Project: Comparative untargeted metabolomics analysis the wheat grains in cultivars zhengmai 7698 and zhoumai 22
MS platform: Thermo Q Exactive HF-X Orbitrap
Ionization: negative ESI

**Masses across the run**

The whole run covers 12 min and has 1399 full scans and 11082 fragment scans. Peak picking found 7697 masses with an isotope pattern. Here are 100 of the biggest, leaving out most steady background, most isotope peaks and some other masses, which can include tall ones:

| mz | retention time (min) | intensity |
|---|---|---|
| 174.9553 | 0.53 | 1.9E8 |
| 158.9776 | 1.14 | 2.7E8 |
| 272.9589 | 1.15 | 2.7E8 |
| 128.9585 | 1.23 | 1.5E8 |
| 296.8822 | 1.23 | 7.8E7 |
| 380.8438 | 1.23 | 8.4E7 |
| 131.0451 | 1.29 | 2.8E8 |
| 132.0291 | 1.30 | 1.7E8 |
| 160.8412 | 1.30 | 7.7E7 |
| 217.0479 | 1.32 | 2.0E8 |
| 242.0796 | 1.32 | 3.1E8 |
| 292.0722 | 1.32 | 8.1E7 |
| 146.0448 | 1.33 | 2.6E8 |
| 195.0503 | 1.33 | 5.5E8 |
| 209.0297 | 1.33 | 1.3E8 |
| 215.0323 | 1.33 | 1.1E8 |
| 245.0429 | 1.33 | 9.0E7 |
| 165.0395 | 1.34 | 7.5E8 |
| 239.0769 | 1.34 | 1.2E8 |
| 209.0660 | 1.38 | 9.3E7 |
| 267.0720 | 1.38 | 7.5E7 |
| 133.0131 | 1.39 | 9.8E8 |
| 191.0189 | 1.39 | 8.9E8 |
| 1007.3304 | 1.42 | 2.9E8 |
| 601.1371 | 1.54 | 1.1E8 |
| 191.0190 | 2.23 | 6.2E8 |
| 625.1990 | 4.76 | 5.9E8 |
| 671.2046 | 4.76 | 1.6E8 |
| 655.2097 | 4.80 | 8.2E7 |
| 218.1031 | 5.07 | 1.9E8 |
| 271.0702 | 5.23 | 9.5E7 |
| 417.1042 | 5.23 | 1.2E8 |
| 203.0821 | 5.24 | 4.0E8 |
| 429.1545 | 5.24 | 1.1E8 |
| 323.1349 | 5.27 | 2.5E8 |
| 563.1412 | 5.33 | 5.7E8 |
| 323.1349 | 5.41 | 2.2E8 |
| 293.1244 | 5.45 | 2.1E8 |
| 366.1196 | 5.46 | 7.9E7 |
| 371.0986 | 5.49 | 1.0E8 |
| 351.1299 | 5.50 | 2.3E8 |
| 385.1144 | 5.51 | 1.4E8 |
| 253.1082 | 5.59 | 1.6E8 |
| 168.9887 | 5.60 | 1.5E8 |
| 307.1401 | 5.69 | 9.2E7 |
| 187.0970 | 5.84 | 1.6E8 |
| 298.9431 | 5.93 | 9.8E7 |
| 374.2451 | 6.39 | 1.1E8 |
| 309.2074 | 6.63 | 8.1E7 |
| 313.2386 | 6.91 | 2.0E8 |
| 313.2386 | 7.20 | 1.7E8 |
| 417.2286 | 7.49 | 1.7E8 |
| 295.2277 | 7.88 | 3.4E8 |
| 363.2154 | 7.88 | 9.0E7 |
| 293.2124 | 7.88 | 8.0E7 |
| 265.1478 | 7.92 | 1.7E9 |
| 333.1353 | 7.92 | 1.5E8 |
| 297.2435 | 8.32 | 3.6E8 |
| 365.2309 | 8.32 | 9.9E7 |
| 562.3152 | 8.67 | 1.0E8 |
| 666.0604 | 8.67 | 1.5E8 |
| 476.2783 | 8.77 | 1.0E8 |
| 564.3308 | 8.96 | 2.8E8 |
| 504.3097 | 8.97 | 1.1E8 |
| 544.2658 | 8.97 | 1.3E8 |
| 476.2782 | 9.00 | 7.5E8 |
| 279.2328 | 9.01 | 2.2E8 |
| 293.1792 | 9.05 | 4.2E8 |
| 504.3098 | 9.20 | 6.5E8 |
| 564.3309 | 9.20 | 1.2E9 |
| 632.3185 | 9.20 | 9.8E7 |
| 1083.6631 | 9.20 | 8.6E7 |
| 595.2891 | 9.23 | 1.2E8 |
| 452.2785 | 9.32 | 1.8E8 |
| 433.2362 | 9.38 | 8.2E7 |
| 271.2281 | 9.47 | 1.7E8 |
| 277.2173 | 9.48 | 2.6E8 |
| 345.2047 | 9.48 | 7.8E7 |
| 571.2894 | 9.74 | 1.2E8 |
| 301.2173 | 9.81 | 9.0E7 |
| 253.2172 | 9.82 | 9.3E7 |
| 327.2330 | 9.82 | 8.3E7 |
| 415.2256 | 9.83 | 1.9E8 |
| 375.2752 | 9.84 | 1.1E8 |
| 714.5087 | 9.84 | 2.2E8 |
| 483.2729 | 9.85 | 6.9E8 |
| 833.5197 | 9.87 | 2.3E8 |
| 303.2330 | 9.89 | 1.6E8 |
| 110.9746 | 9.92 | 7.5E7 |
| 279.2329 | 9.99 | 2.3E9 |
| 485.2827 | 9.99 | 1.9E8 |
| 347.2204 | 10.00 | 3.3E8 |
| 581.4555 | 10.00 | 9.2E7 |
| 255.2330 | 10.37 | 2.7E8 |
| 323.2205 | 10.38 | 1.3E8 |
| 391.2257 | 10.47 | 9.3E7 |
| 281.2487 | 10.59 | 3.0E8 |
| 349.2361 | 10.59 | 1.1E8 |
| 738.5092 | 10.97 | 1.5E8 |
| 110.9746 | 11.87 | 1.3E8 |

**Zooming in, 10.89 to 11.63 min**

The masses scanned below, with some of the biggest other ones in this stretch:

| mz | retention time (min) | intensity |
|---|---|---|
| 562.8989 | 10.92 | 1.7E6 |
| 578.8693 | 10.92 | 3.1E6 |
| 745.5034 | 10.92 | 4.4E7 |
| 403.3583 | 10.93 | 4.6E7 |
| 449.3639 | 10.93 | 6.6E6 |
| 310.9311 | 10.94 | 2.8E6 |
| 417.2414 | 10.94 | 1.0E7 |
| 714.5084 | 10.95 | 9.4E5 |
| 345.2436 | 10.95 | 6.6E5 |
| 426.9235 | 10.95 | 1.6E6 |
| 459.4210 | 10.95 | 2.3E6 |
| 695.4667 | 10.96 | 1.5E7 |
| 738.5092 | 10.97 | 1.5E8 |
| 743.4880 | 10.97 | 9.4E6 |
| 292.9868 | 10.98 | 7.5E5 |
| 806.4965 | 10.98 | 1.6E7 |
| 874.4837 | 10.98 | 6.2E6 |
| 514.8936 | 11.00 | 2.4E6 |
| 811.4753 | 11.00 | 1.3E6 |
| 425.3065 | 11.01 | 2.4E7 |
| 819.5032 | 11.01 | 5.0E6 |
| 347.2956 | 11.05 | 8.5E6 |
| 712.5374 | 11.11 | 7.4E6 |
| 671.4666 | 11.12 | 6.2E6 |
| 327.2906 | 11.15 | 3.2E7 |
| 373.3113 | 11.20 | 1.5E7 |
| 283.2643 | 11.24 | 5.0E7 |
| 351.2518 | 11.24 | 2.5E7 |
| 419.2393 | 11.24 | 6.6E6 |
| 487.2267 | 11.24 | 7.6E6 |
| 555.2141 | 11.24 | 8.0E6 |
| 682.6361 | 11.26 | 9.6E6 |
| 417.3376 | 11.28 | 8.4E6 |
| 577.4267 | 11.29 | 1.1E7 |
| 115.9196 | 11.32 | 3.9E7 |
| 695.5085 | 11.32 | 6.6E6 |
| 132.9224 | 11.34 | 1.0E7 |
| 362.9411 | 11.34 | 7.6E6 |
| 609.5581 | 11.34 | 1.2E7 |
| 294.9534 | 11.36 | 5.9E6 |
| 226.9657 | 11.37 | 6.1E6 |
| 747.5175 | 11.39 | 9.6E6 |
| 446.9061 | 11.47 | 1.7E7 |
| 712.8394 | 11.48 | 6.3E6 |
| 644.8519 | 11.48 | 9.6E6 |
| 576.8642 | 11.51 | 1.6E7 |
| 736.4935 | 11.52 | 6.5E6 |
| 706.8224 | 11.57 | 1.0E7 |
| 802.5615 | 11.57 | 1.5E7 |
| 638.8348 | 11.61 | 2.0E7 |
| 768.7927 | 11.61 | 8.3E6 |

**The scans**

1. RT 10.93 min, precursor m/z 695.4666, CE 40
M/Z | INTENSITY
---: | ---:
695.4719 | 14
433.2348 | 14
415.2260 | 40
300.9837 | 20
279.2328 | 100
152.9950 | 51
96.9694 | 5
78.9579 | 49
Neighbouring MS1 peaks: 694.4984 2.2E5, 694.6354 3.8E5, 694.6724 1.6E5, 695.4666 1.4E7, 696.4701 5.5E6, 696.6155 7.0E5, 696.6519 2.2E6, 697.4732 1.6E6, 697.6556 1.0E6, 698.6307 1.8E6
Level 3: PA 18:2_18:2 | C39H69O8P | [M-H]-.
Peak formulas, by exact mass: 433.2348 C21H38O7P-; 152.9950 C3H6O5P-; 96.9694 H2O4P-; 78.9579 O3P-

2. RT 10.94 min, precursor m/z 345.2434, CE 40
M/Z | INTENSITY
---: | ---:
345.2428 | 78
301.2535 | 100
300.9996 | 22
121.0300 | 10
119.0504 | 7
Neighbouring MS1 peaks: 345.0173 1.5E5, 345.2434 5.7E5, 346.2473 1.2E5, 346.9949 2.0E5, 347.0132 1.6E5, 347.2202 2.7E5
Composition C22H33O3-; not identified further. This scan alone may not settle the call.

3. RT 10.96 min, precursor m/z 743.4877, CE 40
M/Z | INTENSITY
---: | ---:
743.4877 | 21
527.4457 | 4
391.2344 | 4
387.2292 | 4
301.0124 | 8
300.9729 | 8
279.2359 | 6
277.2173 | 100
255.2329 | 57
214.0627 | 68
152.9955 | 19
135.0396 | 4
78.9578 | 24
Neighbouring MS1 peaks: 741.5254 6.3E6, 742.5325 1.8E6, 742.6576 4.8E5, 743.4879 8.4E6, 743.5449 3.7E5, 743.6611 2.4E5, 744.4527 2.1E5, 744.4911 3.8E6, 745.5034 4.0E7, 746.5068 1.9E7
Lipid: PG 16:0_18:3 (C40H73O10P, [M-H]-).
Peak formulas, by exact mass: 743.4877 C40H72O10P- precursor; 527.4457 C35H59O3-; 214.0627 C13H10O3-•; 152.9955 C3H6O5P-; 78.9578 O3P-

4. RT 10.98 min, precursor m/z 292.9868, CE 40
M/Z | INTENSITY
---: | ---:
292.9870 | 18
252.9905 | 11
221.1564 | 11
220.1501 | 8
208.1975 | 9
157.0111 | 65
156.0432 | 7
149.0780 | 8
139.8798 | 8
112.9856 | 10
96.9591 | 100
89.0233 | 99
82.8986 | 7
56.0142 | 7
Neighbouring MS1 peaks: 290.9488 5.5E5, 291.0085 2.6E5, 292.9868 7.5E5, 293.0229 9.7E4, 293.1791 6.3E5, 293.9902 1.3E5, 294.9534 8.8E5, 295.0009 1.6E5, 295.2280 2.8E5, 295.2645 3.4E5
Unknown.

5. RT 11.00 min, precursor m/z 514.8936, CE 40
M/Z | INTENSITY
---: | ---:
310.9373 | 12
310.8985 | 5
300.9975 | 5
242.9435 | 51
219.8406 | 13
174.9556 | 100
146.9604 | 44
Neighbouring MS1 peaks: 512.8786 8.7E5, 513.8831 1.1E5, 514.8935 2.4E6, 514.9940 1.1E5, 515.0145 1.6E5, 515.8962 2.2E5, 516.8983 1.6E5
Likely inorganic or metal-containing ion. (p = 0.80)

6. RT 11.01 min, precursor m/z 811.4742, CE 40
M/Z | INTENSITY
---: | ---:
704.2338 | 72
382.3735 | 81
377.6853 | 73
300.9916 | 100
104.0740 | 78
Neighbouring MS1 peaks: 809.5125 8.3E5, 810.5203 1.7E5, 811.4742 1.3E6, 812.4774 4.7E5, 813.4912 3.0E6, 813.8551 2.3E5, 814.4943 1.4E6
Elutes with scan 3, and together they fit one molecule, C40H73O10P, as [M-H]- there and [M-H+HCOONa]- here. That would make the ion C41H73NaO12P-.

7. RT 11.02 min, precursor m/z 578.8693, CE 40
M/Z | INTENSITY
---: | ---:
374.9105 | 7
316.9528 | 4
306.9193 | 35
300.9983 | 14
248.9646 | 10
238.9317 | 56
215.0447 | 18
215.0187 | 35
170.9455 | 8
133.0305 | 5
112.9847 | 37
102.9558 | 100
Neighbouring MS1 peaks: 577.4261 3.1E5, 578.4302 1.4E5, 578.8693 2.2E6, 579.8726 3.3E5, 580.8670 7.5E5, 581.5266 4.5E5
Likely inorganic or metal-containing ion. (p = 0.80)

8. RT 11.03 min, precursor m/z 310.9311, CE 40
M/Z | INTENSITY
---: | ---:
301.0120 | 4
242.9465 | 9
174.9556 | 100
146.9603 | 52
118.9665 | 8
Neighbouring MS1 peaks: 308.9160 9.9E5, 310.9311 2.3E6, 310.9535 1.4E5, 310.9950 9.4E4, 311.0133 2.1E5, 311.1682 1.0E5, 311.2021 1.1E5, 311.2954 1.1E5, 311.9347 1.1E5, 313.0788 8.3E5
Likely inorganic or metal-containing ion. (p = 0.80)

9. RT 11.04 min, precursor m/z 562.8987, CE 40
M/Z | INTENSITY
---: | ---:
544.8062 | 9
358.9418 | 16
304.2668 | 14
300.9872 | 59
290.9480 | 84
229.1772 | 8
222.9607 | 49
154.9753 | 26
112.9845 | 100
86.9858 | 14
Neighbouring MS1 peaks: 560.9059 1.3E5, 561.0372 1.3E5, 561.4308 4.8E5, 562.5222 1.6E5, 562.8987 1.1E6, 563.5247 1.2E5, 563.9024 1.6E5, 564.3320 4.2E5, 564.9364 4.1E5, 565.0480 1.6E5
Likely inorganic or metal-containing ion. (p = 0.80)

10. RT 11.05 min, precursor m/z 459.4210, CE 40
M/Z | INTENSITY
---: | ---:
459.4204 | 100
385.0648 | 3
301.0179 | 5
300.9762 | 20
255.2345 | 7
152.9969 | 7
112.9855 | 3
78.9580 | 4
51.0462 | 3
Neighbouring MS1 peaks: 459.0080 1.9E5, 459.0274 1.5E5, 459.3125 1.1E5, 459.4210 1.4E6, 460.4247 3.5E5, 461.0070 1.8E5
Composition C31H55O2-; not identified further. This scan alone may not settle the call.

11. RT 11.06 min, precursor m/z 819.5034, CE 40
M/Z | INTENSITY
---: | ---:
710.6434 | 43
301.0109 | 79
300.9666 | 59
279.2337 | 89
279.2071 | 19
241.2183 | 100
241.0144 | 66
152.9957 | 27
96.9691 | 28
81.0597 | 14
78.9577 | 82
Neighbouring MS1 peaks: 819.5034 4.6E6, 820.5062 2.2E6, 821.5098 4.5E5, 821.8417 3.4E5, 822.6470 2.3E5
Ion formula probably C42H76O13P-.

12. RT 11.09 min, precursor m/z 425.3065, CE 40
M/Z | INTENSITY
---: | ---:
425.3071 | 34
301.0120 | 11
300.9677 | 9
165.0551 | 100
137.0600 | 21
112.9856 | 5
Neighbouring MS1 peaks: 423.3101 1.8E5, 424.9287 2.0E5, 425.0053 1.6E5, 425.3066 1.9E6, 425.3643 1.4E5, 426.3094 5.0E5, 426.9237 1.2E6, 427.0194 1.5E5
Ion C28H41O3-, likely [M-H]- of C28H42O3; structure open. (p = 0.92). Likely class: Prenol lipids.
Peak formulas, by exact mass: 425.3071 C28H41O3- precursor; 165.0551 C9H9O3-; 137.0600 C8H9O2-

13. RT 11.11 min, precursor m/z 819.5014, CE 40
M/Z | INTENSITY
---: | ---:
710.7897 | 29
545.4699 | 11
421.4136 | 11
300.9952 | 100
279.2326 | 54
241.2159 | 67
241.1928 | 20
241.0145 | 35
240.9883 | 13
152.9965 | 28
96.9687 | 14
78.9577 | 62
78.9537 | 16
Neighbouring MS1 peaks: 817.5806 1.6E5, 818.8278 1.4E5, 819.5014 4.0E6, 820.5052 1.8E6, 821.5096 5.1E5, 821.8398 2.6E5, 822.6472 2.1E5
Ion C42H76O13P-, likely [M-H]- of C42H77O13P; structure open. (p = 0.83). Likely class: Glycerophospholipids. This scan alone may not settle the call.
Peak formulas, by exact mass: 545.4699 C39H61O-; 300.9952 C7H10O11P-; 241.2159 C15H29O2-; 240.9883 C9H6O6P-; 96.9687 H2O4P-; 78.9577 O3P-

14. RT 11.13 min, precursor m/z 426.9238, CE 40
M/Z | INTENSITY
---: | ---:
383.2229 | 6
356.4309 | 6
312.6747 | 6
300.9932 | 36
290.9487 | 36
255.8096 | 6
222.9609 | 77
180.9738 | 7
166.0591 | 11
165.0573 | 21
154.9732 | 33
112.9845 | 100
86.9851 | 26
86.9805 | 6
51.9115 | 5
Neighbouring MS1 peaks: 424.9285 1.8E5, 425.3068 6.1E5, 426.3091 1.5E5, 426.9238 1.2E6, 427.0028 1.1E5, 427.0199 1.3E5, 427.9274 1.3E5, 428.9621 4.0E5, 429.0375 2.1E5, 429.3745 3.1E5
Likely inorganic or metal-containing ion. (p = 0.80)

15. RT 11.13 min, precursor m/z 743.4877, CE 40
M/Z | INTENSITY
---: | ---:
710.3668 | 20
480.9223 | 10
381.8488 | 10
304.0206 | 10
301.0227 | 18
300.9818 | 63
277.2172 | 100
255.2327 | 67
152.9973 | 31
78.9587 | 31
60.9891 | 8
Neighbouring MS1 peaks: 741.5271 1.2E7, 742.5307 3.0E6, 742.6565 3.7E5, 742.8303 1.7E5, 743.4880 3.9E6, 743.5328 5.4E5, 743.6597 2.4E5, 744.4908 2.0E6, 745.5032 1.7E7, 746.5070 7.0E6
Composition C40H72O10P-; not identified further.

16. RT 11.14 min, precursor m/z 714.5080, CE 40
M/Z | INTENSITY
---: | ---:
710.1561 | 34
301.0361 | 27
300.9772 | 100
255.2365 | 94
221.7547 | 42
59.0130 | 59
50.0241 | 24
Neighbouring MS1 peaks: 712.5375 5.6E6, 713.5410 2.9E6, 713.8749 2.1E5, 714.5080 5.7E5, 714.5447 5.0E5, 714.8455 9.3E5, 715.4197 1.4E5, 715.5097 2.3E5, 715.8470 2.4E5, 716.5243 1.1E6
Ion formula probably C39H73NO8P-. The spectrum may be mixed.

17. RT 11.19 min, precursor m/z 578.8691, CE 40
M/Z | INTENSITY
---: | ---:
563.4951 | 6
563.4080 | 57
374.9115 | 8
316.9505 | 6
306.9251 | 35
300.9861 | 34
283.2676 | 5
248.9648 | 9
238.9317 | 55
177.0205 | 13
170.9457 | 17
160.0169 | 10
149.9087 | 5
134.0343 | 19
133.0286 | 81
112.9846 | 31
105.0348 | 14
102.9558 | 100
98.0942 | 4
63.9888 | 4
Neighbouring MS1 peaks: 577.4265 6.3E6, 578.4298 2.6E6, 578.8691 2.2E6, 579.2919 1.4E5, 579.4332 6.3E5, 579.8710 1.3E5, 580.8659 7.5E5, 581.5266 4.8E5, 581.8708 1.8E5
Likely inorganic or metal-containing ion. This scan alone may not settle the call. (p = 0.78) The spectrum may be mixed.

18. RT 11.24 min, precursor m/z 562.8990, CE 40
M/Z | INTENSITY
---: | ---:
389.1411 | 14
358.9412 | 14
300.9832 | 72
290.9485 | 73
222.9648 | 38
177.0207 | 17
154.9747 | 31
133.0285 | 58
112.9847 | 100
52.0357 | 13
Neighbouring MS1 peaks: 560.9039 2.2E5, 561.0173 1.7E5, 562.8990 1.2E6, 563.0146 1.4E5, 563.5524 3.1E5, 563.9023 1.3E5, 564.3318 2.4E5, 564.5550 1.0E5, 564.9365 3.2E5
Likely inorganic or metal-containing ion. (p = 0.80)

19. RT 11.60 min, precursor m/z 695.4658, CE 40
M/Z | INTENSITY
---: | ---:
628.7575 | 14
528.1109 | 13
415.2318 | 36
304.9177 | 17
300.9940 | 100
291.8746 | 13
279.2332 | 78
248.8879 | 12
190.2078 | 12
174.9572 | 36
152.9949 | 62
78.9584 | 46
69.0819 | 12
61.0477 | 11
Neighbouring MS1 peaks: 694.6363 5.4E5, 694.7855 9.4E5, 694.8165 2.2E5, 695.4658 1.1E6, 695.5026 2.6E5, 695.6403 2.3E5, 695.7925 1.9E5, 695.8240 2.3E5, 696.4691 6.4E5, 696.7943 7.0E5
Composition C39H68O8P-; not identified further. This scan alone may not settle the call. Much of the strong signal is not assigned to this ion. The spectrum may be mixed.

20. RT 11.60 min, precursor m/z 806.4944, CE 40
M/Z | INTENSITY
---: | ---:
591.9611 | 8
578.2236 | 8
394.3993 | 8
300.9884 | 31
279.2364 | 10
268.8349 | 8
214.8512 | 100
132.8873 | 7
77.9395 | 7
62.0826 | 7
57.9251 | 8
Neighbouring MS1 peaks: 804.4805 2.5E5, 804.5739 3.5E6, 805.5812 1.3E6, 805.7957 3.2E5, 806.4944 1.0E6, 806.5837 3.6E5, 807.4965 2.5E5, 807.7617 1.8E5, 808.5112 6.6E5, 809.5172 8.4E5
Ion formula probably C44H73NO10P-. This scan alone may not settle the call. Much of the strong signal is not assigned to this ion.

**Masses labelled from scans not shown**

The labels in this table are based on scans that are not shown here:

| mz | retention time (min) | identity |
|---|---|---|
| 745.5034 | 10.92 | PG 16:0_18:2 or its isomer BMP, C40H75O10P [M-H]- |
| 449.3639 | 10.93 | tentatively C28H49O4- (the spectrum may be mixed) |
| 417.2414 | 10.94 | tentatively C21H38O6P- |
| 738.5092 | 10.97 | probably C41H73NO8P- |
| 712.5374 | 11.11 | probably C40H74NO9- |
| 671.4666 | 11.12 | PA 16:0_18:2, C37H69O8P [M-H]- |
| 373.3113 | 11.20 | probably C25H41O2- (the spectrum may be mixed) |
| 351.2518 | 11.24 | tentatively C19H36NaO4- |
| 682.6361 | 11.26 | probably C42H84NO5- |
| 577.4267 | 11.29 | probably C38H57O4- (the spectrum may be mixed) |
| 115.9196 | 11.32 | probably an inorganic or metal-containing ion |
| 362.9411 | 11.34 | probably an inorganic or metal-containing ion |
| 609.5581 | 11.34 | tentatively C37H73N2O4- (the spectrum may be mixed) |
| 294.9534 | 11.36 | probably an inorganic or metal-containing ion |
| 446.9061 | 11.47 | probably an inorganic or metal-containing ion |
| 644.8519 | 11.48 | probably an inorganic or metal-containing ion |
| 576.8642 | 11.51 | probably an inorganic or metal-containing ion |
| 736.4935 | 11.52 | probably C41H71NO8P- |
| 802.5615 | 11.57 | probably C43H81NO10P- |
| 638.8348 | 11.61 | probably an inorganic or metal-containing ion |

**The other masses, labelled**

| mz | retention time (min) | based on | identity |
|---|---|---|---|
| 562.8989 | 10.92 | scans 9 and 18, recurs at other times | probably an inorganic or metal-containing ion (perhaps background, or a peak's tail) |
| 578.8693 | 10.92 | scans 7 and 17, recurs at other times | probably an inorganic or metal-containing ion (perhaps background, or a peak's tail) |
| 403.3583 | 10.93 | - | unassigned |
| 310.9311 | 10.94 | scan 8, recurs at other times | probably an inorganic or metal-containing ion (perhaps background, or a peak's tail) |
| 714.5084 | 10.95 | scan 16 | tentatively C39H73NO8P- (the spectrum may be mixed) |
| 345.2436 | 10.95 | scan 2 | probably C22H33O3- |
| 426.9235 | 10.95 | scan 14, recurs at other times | probably an inorganic or metal-containing ion (perhaps background, or a peak's tail) |
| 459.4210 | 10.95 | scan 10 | probably C31H55O2- |
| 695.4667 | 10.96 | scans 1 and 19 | PA 18:2_18:2, C39H69O8P [M-H]- |
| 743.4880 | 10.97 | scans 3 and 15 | PG 16:0_18:3 or its isomer BMP, C40H73O10P [M-H]- |
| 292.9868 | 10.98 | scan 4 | unassigned |
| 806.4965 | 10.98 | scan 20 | tentatively C44H73NO10P- (the spectrum may be mixed) |
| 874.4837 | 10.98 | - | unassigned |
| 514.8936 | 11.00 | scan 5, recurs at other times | probably an inorganic or metal-containing ion (perhaps background, or a peak's tail) |
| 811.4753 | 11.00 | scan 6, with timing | probably [M-H+HCOONa]- of the molecule that gives 743.4880 (PG 16:0_18:3 or its isomer BMP) |
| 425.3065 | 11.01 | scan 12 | probably C28H42O3 [M-H]- |
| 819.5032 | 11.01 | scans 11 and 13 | probably C42H77O13P [M-H]- |
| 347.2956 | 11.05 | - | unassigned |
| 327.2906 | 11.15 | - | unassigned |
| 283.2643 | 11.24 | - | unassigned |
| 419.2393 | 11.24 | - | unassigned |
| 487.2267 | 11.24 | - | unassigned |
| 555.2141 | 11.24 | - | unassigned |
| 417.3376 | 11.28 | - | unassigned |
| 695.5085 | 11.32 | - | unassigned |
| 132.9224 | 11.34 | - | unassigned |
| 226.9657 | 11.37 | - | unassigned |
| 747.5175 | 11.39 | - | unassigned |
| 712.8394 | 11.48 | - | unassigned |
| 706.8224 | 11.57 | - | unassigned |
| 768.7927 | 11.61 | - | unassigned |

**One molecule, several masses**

- At 10.97 min, 2 masses probably come from one molecule, PG 16:0_18:3 or its isomer BMP (C40H73O10P): 743.4880 [M-H]- and 811.4753 [M-H+HCOONa]-.